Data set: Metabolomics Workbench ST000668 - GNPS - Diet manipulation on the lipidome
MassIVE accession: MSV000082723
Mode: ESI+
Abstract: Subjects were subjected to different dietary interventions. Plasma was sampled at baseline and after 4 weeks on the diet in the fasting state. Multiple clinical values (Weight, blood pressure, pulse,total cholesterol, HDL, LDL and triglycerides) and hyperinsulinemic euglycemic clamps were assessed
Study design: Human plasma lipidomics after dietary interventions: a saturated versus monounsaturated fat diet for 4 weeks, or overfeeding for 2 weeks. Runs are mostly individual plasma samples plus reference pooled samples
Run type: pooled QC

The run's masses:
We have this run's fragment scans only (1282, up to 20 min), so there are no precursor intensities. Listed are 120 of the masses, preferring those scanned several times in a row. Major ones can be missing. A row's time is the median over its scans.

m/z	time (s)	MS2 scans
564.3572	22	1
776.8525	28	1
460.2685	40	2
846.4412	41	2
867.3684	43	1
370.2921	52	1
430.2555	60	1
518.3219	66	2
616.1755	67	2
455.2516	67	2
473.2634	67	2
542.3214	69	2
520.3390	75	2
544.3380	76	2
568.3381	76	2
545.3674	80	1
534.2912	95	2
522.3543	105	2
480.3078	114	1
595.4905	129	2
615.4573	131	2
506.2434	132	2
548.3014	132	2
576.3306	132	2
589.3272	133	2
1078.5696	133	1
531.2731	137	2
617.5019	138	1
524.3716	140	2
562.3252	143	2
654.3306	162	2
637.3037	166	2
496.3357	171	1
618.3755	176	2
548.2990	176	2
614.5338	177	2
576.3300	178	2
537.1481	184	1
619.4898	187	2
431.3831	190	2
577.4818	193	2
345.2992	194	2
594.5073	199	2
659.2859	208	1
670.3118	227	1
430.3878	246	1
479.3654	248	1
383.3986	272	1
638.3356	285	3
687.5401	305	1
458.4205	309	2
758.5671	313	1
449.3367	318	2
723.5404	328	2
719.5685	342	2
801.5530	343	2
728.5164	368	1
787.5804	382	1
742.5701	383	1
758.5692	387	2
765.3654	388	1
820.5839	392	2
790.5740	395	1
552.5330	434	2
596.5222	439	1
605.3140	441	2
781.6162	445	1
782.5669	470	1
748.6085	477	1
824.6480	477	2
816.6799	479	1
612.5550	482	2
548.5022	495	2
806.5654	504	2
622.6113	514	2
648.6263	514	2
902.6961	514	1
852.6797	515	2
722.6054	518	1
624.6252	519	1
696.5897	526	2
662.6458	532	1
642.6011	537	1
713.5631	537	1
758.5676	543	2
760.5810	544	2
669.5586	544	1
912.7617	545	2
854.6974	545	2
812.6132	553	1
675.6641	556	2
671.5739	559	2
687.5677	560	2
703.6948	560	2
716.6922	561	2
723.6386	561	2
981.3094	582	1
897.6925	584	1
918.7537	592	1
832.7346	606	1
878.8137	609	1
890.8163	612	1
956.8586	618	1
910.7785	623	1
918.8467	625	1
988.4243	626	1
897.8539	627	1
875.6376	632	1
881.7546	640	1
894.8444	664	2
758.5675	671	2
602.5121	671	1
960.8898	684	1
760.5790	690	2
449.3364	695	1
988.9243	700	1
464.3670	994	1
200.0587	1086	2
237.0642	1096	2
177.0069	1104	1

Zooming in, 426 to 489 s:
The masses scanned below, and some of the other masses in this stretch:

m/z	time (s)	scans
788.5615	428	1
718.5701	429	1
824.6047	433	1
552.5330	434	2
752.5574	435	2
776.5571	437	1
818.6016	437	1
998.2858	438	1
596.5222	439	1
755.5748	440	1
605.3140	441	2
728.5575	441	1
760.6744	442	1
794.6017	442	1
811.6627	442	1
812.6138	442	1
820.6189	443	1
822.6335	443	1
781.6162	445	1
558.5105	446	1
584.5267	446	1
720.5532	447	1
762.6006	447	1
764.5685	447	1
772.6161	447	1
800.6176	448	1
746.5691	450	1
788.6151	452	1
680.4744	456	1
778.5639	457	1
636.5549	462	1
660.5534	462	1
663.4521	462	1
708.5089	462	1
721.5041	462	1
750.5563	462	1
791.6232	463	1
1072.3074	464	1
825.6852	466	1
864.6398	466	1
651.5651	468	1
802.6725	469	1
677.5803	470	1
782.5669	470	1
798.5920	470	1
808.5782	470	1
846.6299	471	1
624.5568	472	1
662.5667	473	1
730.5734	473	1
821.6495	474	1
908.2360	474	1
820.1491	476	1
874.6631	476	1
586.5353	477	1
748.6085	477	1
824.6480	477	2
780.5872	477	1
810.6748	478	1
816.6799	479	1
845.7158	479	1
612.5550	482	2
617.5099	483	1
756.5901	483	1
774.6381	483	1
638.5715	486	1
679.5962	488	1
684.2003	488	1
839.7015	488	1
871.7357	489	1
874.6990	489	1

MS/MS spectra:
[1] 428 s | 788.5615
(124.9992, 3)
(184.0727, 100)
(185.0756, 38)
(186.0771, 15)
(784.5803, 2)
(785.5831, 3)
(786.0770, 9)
Level 3: PC O-38:8 | C46H78NO7P | [M+H]+.
Fragment ions:
m/z 184.0727 C5H15NO4P+

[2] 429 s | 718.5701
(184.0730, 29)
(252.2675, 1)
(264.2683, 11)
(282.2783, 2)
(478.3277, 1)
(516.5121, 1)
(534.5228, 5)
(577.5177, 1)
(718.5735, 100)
[M+H]+ of PC O-32:1, C40H80NO7P (rule-based lipid annotation).
Fragment ions:
m/z 718.5735 precursor
m/z 577.5177 C37H69O4+
m/z 534.5228 C35H68NO2+ loss of C5H13O5P
m/z 282.2783 C18H36NO+
m/z 264.2683 C18H34N+
m/z 252.2675 C17H34N+
m/z 184.0730 C5H15NO4P+

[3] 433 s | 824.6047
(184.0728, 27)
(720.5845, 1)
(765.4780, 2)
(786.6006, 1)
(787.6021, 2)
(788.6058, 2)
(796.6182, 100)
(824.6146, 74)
Tentative composition C47H85NO8P+. The selected precursor is its M+2 isotope peak.

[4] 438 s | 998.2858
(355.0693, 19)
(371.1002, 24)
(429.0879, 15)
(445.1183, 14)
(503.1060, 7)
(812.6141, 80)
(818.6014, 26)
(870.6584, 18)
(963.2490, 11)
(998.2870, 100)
Reads as siloxane background ion. A better scan would help confirm this. Estimated probability 0.93.

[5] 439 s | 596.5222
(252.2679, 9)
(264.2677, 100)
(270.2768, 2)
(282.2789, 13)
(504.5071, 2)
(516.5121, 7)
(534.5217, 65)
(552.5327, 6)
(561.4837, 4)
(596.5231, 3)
Tentative composition C36H70NO5+. Estimated probability 0.85.
Fragment ions:
m/z 596.5231 precursor
m/z 561.4837 C36H65O4+ loss of H2O + NH3
m/z 552.5327 C35H70NO3+ loss of CO2
m/z 534.5217 C35H68NO2+ loss of CH2O3
m/z 516.5121 C35H66NO+ loss of CH4O4
m/z 282.2789 C18H36NO+
m/z 264.2677 C18H34N+
m/z 252.2679 C17H34N+

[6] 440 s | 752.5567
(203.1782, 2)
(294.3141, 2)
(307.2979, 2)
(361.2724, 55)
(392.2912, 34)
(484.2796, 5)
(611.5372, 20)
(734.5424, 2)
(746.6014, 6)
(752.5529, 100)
Ion formula C43H79NO7P+; adduct and structure open. Estimated probability 0.99.
Fragment ions:
m/z 752.5529 precursor
m/z 734.5424 C43H77NO6P+ loss of H2O
m/z 611.5372 C41H71O3+ loss of C2H8NO4P
m/z 484.2796 C25H43NO6P+
m/z 361.2724 C23H37O3+
m/z 307.2979 C21H39O+

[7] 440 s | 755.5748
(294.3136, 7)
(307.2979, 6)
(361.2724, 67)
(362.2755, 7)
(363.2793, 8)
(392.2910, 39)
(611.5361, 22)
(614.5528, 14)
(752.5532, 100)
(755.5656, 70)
Tentative composition C42H80N2O7P+.

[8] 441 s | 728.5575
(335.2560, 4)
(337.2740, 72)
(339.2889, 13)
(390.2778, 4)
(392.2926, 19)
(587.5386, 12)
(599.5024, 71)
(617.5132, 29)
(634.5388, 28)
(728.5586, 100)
C41H79NO7P+; most likely C41H78NO7P as [M+H]+. No structure assigned. Estimated probability 0.99.
Fragment ions:
m/z 728.5586 precursor
m/z 599.5024 C39H67O4+
m/z 587.5386 C39H71O3+ loss of C2H8NO4P
m/z 339.2889 C21H39O3+
m/z 337.2740 C21H37O3+
m/z 335.2560 C21H35O3+

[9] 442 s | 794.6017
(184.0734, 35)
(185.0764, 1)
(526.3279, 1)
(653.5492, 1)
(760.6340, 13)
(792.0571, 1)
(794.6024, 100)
Lipid: PC O-38:5 (C46H84NO7P, [M+H]+).
Fragment ions:
m/z 794.6024 precursor
m/z 184.0734 C5H15NO4P+

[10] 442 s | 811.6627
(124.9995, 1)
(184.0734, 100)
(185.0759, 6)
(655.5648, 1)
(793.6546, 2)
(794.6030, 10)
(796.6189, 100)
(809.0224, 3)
Level 3: SM 42:3;O2 | C47H91N2O6P | [M+H]+.
Fragment ions:
m/z 184.0734 C5H15NO4P+

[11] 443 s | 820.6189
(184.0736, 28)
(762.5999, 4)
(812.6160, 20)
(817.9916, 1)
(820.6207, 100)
C48H87NO7P+; most likely C48H86NO7P as [M+H]+. No structure assigned. Estimated probability 0.72.
Fragment ions:
m/z 820.6207 precursor
m/z 184.0736 C5H15NO4P+

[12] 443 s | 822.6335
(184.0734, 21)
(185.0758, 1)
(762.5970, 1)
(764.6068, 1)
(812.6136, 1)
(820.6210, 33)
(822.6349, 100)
Lipid: PC O-40:5 (C48H88NO7P, [M+H]+). Sum composition; the individual chains are not resolved.
Fragment ions:
m/z 822.6349 precursor
m/z 184.0734 C5H15NO4P+

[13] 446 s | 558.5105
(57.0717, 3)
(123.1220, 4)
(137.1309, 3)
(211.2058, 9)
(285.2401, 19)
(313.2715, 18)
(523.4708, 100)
Tentative composition C33H68NO5+.
Fragment ions:
m/z 523.4708 C33H63O4+ loss of H2O + NH3
m/z 313.2715 C19H37O3+
m/z 285.2401 C17H33O3+
m/z 211.2058 C14H27O+

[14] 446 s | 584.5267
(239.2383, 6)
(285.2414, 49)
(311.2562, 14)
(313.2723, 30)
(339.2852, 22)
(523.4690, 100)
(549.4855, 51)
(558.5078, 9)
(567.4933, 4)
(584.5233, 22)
DG 32:1, C35H66O5, [M+NH4]+; diacylglycerol by its class-specific fragments.
Fragment ions:
m/z 584.5233 precursor
m/z 558.5078 C33H68NO5+ loss of C2H2
m/z 549.4855 C35H65O4+ loss of H2O + NH3
m/z 523.4690 C33H63O4+ loss of C2H7NO
m/z 313.2723 C19H37O3+
m/z 311.2562 C19H35O3+
m/z 285.2414 C17H33O3+
m/z 239.2383 C16H31O+

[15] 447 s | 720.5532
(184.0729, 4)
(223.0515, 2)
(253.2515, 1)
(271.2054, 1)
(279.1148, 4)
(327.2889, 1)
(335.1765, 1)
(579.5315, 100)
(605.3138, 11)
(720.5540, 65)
Lipid: PE 34:0 (C39H78NO8P, [M+H]+).
Fragment ions:
m/z 720.5540 precursor
m/z 579.5315 C37H71O4+ loss of C2H8NO4P

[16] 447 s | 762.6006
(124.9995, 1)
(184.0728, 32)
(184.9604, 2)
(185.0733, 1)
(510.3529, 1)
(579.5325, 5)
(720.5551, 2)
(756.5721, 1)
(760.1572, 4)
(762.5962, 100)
Lipid: PC 34:0 (C42H84NO8P, [M+H]+).
Fragment ions:
m/z 762.5962 precursor
m/z 720.5551 C39H79NO8P+ loss of C3H6
m/z 579.5325 C37H71O4+ loss of C5H14NO4P
m/z 510.3529 C25H53NO7P+
m/z 184.0728 C5H15NO4P+
m/z 124.9995 C2H6O4P+

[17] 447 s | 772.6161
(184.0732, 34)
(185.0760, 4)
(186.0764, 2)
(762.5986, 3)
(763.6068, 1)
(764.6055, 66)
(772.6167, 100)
ether phosphatidylcholine; PC O-36:2; C44H86NO7P; [M+H]+.
Fragment ions:
m/z 772.6167 precursor
m/z 184.0732 C5H15NO4P+

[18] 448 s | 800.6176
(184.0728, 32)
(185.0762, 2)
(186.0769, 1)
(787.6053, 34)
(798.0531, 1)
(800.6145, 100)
Tentative composition C45H87NO8P+. Estimated probability 0.81.
Fragment ions:
m/z 800.6145 precursor
m/z 184.0728 C5H15NO4P+

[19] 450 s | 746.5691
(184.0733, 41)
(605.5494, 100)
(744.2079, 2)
Ion formula C41H81NO8P+; adduct and structure open. Estimated probability 0.94.
Fragment ions:
m/z 605.5494 C39H73O4+ loss of C2H8NO4P
m/z 184.0733 C5H15NO4P+

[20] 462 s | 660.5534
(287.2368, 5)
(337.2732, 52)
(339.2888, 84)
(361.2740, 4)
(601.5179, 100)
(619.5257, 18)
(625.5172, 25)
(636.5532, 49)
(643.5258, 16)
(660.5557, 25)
Ion formula C41H74NO5+; adduct and structure open. Estimated probability 1.00. Class: Glycerolipids.
Fragment ions:
m/z 660.5557 precursor
m/z 643.5258 C41H71O5+ loss of NH3
m/z 625.5172 C41H69O4+ loss of H2O + NH3
m/z 619.5257 C39H71O5+ loss of C2H3N
m/z 601.5179 C39H69O4+ loss of C2H5NO
m/z 339.2888 C21H39O3+
m/z 337.2732 C21H37O3+
m/z 287.2368 C20H31O+

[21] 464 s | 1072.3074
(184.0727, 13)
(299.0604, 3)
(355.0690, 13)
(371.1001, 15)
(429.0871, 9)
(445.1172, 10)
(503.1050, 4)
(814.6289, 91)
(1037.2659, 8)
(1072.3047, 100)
Reads as siloxane background ion. A better scan would help confirm this. Estimated probability 0.93.

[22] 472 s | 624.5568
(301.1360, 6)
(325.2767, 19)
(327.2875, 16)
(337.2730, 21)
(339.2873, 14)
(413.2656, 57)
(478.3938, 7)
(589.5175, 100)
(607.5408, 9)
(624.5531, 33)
[M+NH4]+ of DG 35:2, C38H70O5 (rule-based lipid annotation).
Fragment ions:
m/z 624.5531 precursor
m/z 589.5175 C38H69O4+ loss of H2O + NH3
m/z 339.2873 C21H39O3+
m/z 337.2730 C21H37O3+
m/z 327.2875 C20H39O3+
m/z 325.2767 C23H35N+•

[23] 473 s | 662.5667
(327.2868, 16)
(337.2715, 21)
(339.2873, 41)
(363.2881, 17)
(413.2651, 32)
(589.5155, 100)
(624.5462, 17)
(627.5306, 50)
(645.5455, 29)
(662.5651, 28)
Level 3: DG 38:4 | C41H72O5 | [M+NH4]+.
Fragment ions:
m/z 662.5651 precursor
m/z 645.5455 C41H73O5+ loss of NH3
m/z 627.5306 C41H71O4+ loss of H2O + NH3
m/z 589.5155 C38H69O4+ loss of C3H7NO
m/z 363.2881 C23H39O3+
m/z 339.2873 C21H39O3+
m/z 337.2715 C21H37O3+
m/z 327.2868 C20H39O3+

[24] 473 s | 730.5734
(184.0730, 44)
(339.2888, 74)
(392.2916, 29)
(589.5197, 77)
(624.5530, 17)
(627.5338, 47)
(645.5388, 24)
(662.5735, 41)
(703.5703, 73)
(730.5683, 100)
Tentative composition C41H81NO7P+. Estimated probability 0.78. Class: Glycerophospholipids.
Fragment ions:
m/z 730.5683 precursor
m/z 627.5338 C41H71O4+
m/z 589.5197 C38H69O4+
m/z 339.2888 C21H39O3+
m/z 184.0730 C5H15NO4P+

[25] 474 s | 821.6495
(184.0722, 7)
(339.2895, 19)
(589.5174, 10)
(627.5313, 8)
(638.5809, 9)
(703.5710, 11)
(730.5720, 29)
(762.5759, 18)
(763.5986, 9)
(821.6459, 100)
Probably SM 41:2;O2, C46H91N2O6P, as [M+Na]+. Estimated probability 0.74.
Fragment ions:
m/z 821.6459 precursor
m/z 763.5986 C44H85NaO6P+ loss of C2H6N2
m/z 762.5759 C43H82NNaO6P+ loss of C3H9N

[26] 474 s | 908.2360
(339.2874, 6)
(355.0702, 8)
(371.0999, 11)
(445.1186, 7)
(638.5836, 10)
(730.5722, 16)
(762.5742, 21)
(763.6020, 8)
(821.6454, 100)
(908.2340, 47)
Reads as siloxane background ion. A better scan would help confirm this. Estimated probability 0.93.

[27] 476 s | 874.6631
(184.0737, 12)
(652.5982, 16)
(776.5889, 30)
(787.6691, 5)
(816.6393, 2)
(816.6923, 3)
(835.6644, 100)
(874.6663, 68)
Tentative composition C52H93NO7P+. A better scan would help confirm this.

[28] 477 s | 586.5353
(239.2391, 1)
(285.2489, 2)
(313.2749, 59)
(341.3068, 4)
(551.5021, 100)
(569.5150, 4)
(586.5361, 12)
C35H72NO5+; most likely C35H68O5 as [M+NH4]+. No structure assigned. Estimated probability 0.99. Class: Glycerolipids.
Fragment ions:
m/z 586.5361 precursor
m/z 569.5150 C35H69O5+ loss of NH3
m/z 551.5021 C35H67O4+ loss of H2O + NH3
m/z 313.2749 C19H37O3+

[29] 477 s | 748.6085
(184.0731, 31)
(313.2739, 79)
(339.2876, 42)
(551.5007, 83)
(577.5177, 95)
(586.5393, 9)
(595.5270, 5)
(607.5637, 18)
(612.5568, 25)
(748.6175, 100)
Candidate ion formulas, none certain: C45H82NO7+ 0.67. Top candidate: [M+H]+ of C45H81NO7. If C45H82NO7+: assigned product ions: 612.5568 C37H74NO5+, 607.5637 C39H75O4+, 595.5270 C37H71O5+, 586.5393 C35H72NO5+, 577.5177 C37H69O4+, 551.5007 C35H67O4+, 339.2876 C21H39O3+, 313.2739 C19H37O3+.

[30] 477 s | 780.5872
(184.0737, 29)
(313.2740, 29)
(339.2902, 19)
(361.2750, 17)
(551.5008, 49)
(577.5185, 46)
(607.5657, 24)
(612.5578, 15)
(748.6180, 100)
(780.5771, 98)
Ion formula C45H83NO7P+; adduct and structure open. A better scan would help confirm this. Estimated probability 0.95.
Fragment ions:
m/z 607.5657 C39H75O4+ loss of C6H8NO3P
m/z 577.5185 C37H69O4+
m/z 551.5008 C35H67O4+
m/z 361.2750 C23H37O3+
m/z 339.2902 C21H39O3+
m/z 313.2740 C19H37O3+
m/z 184.0737 C5H15NO4P+

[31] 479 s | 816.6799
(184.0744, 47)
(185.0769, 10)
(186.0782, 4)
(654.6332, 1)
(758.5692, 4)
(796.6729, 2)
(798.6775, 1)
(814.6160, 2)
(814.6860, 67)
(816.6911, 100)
[M+H]+ of PC O-39:1, C47H94NO7P (rule-based lipid annotation). Only the total of carbons and double bonds is known.

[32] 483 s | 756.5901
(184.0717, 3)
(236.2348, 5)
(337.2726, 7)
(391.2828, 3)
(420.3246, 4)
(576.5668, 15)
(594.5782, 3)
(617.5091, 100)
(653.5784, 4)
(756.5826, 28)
Tentative composition C43H83NO7P+.

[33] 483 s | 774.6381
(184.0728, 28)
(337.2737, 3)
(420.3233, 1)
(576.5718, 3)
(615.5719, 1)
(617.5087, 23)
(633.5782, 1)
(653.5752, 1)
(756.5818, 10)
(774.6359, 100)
Level 3: PC O-36:1 | C44H88NO7P | [M+H]+.
Fragment ions:
m/z 774.6359 precursor
m/z 633.5782 C41H77O4+
m/z 615.5719 C41H75O3+
m/z 576.5718 C38H74NO2+ loss of C6H15O5P
m/z 337.2737 C21H37O3+
m/z 184.0728 C5H15NO4P+

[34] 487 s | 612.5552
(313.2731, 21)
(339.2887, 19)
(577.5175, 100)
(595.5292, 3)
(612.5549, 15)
C37H74NO5+; most likely C37H70O5 as [M+NH4]+. No structure assigned. Estimated probability 0.90.
Fragment ions:
m/z 612.5549 precursor
m/z 577.5175 C37H69O4+ loss of H2O + NH3
m/z 339.2887 C21H39O3+
m/z 313.2731 C19H37O3+

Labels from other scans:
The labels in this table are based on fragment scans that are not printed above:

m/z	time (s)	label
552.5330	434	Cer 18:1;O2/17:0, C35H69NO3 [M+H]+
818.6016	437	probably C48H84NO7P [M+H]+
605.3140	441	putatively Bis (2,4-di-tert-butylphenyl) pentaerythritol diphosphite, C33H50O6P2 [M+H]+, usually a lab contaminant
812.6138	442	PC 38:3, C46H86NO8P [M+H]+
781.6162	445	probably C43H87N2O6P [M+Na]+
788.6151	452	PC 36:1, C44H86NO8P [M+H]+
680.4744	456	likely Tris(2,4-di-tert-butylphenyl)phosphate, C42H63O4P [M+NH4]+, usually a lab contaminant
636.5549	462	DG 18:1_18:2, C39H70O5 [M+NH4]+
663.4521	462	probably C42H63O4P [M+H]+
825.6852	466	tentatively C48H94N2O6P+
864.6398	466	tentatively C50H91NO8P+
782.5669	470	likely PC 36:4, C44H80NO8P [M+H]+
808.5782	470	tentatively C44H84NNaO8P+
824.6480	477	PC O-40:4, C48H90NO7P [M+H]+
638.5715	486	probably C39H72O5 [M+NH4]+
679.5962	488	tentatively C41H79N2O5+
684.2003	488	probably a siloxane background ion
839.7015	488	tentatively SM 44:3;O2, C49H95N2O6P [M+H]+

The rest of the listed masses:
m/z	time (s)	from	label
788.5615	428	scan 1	PC O-38:8, C46H78NO7P [M+H]+
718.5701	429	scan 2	PC O-32:1, C40H80NO7P [M+H]+
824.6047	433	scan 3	perhaps an isotope peak of C47H85NO8P+
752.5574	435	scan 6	C43H79NO7P+
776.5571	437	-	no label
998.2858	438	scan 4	probably a siloxane background ion
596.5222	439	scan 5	tentatively C36H70NO5+
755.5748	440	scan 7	tentatively C42H80N2O7P+
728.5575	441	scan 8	probably C41H78NO7P [M+H]+
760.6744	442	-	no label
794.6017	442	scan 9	PC O-38:5, C46H84NO7P [M+H]+
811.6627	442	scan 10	SM 42:3;O2, C47H91N2O6P [M+H]+
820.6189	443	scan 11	probably C48H86NO7P [M+H]+
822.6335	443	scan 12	PC O-40:5, C48H88NO7P [M+H]+
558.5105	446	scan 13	tentatively C33H68NO5+
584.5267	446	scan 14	DG 32:1, C35H66O5 [M+NH4]+
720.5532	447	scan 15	PE 34:0, C39H78NO8P [M+H]+
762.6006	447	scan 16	PC 34:0, C42H84NO8P [M+H]+
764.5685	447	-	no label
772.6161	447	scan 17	PC O-36:2, C44H86NO7P [M+H]+
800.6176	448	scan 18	tentatively C45H87NO8P+
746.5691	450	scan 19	C41H81NO8P+
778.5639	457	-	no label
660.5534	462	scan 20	C41H74NO5+
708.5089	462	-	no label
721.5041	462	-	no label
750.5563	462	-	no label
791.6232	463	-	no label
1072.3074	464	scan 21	probably a siloxane background ion
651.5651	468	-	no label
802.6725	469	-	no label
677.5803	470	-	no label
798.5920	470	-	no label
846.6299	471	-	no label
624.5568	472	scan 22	DG 35:2, C38H70O5 [M+NH4]+
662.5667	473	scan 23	DG 38:4, C41H72O5 [M+NH4]+
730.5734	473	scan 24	tentatively C41H81NO7P+
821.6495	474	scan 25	likely SM 41:2;O2, C46H91N2O6P [M+Na]+
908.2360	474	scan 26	probably a siloxane background ion
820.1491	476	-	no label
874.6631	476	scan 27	tentatively C52H93NO7P+
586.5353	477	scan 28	probably C35H68O5 [M+NH4]+
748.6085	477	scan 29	no label
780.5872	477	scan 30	probably C45H83NO7P+
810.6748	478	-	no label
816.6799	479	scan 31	PC O-39:1, C47H94NO7P [M+H]+
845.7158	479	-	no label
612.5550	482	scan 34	probably C37H70O5 [M+NH4]+
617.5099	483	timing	probably [M+Na]+ of the molecule that gives 612.5550 (C37H70O5)
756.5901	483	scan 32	tentatively C43H83NO7P+
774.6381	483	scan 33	PC O-36:1, C44H88NO7P [M+H]+
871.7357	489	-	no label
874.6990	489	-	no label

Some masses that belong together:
- At 482 s, 2 masses probably come from one molecule, C37H70O5: 612.5550 [M+NH4]+ and 617.5099 [M+Na]+.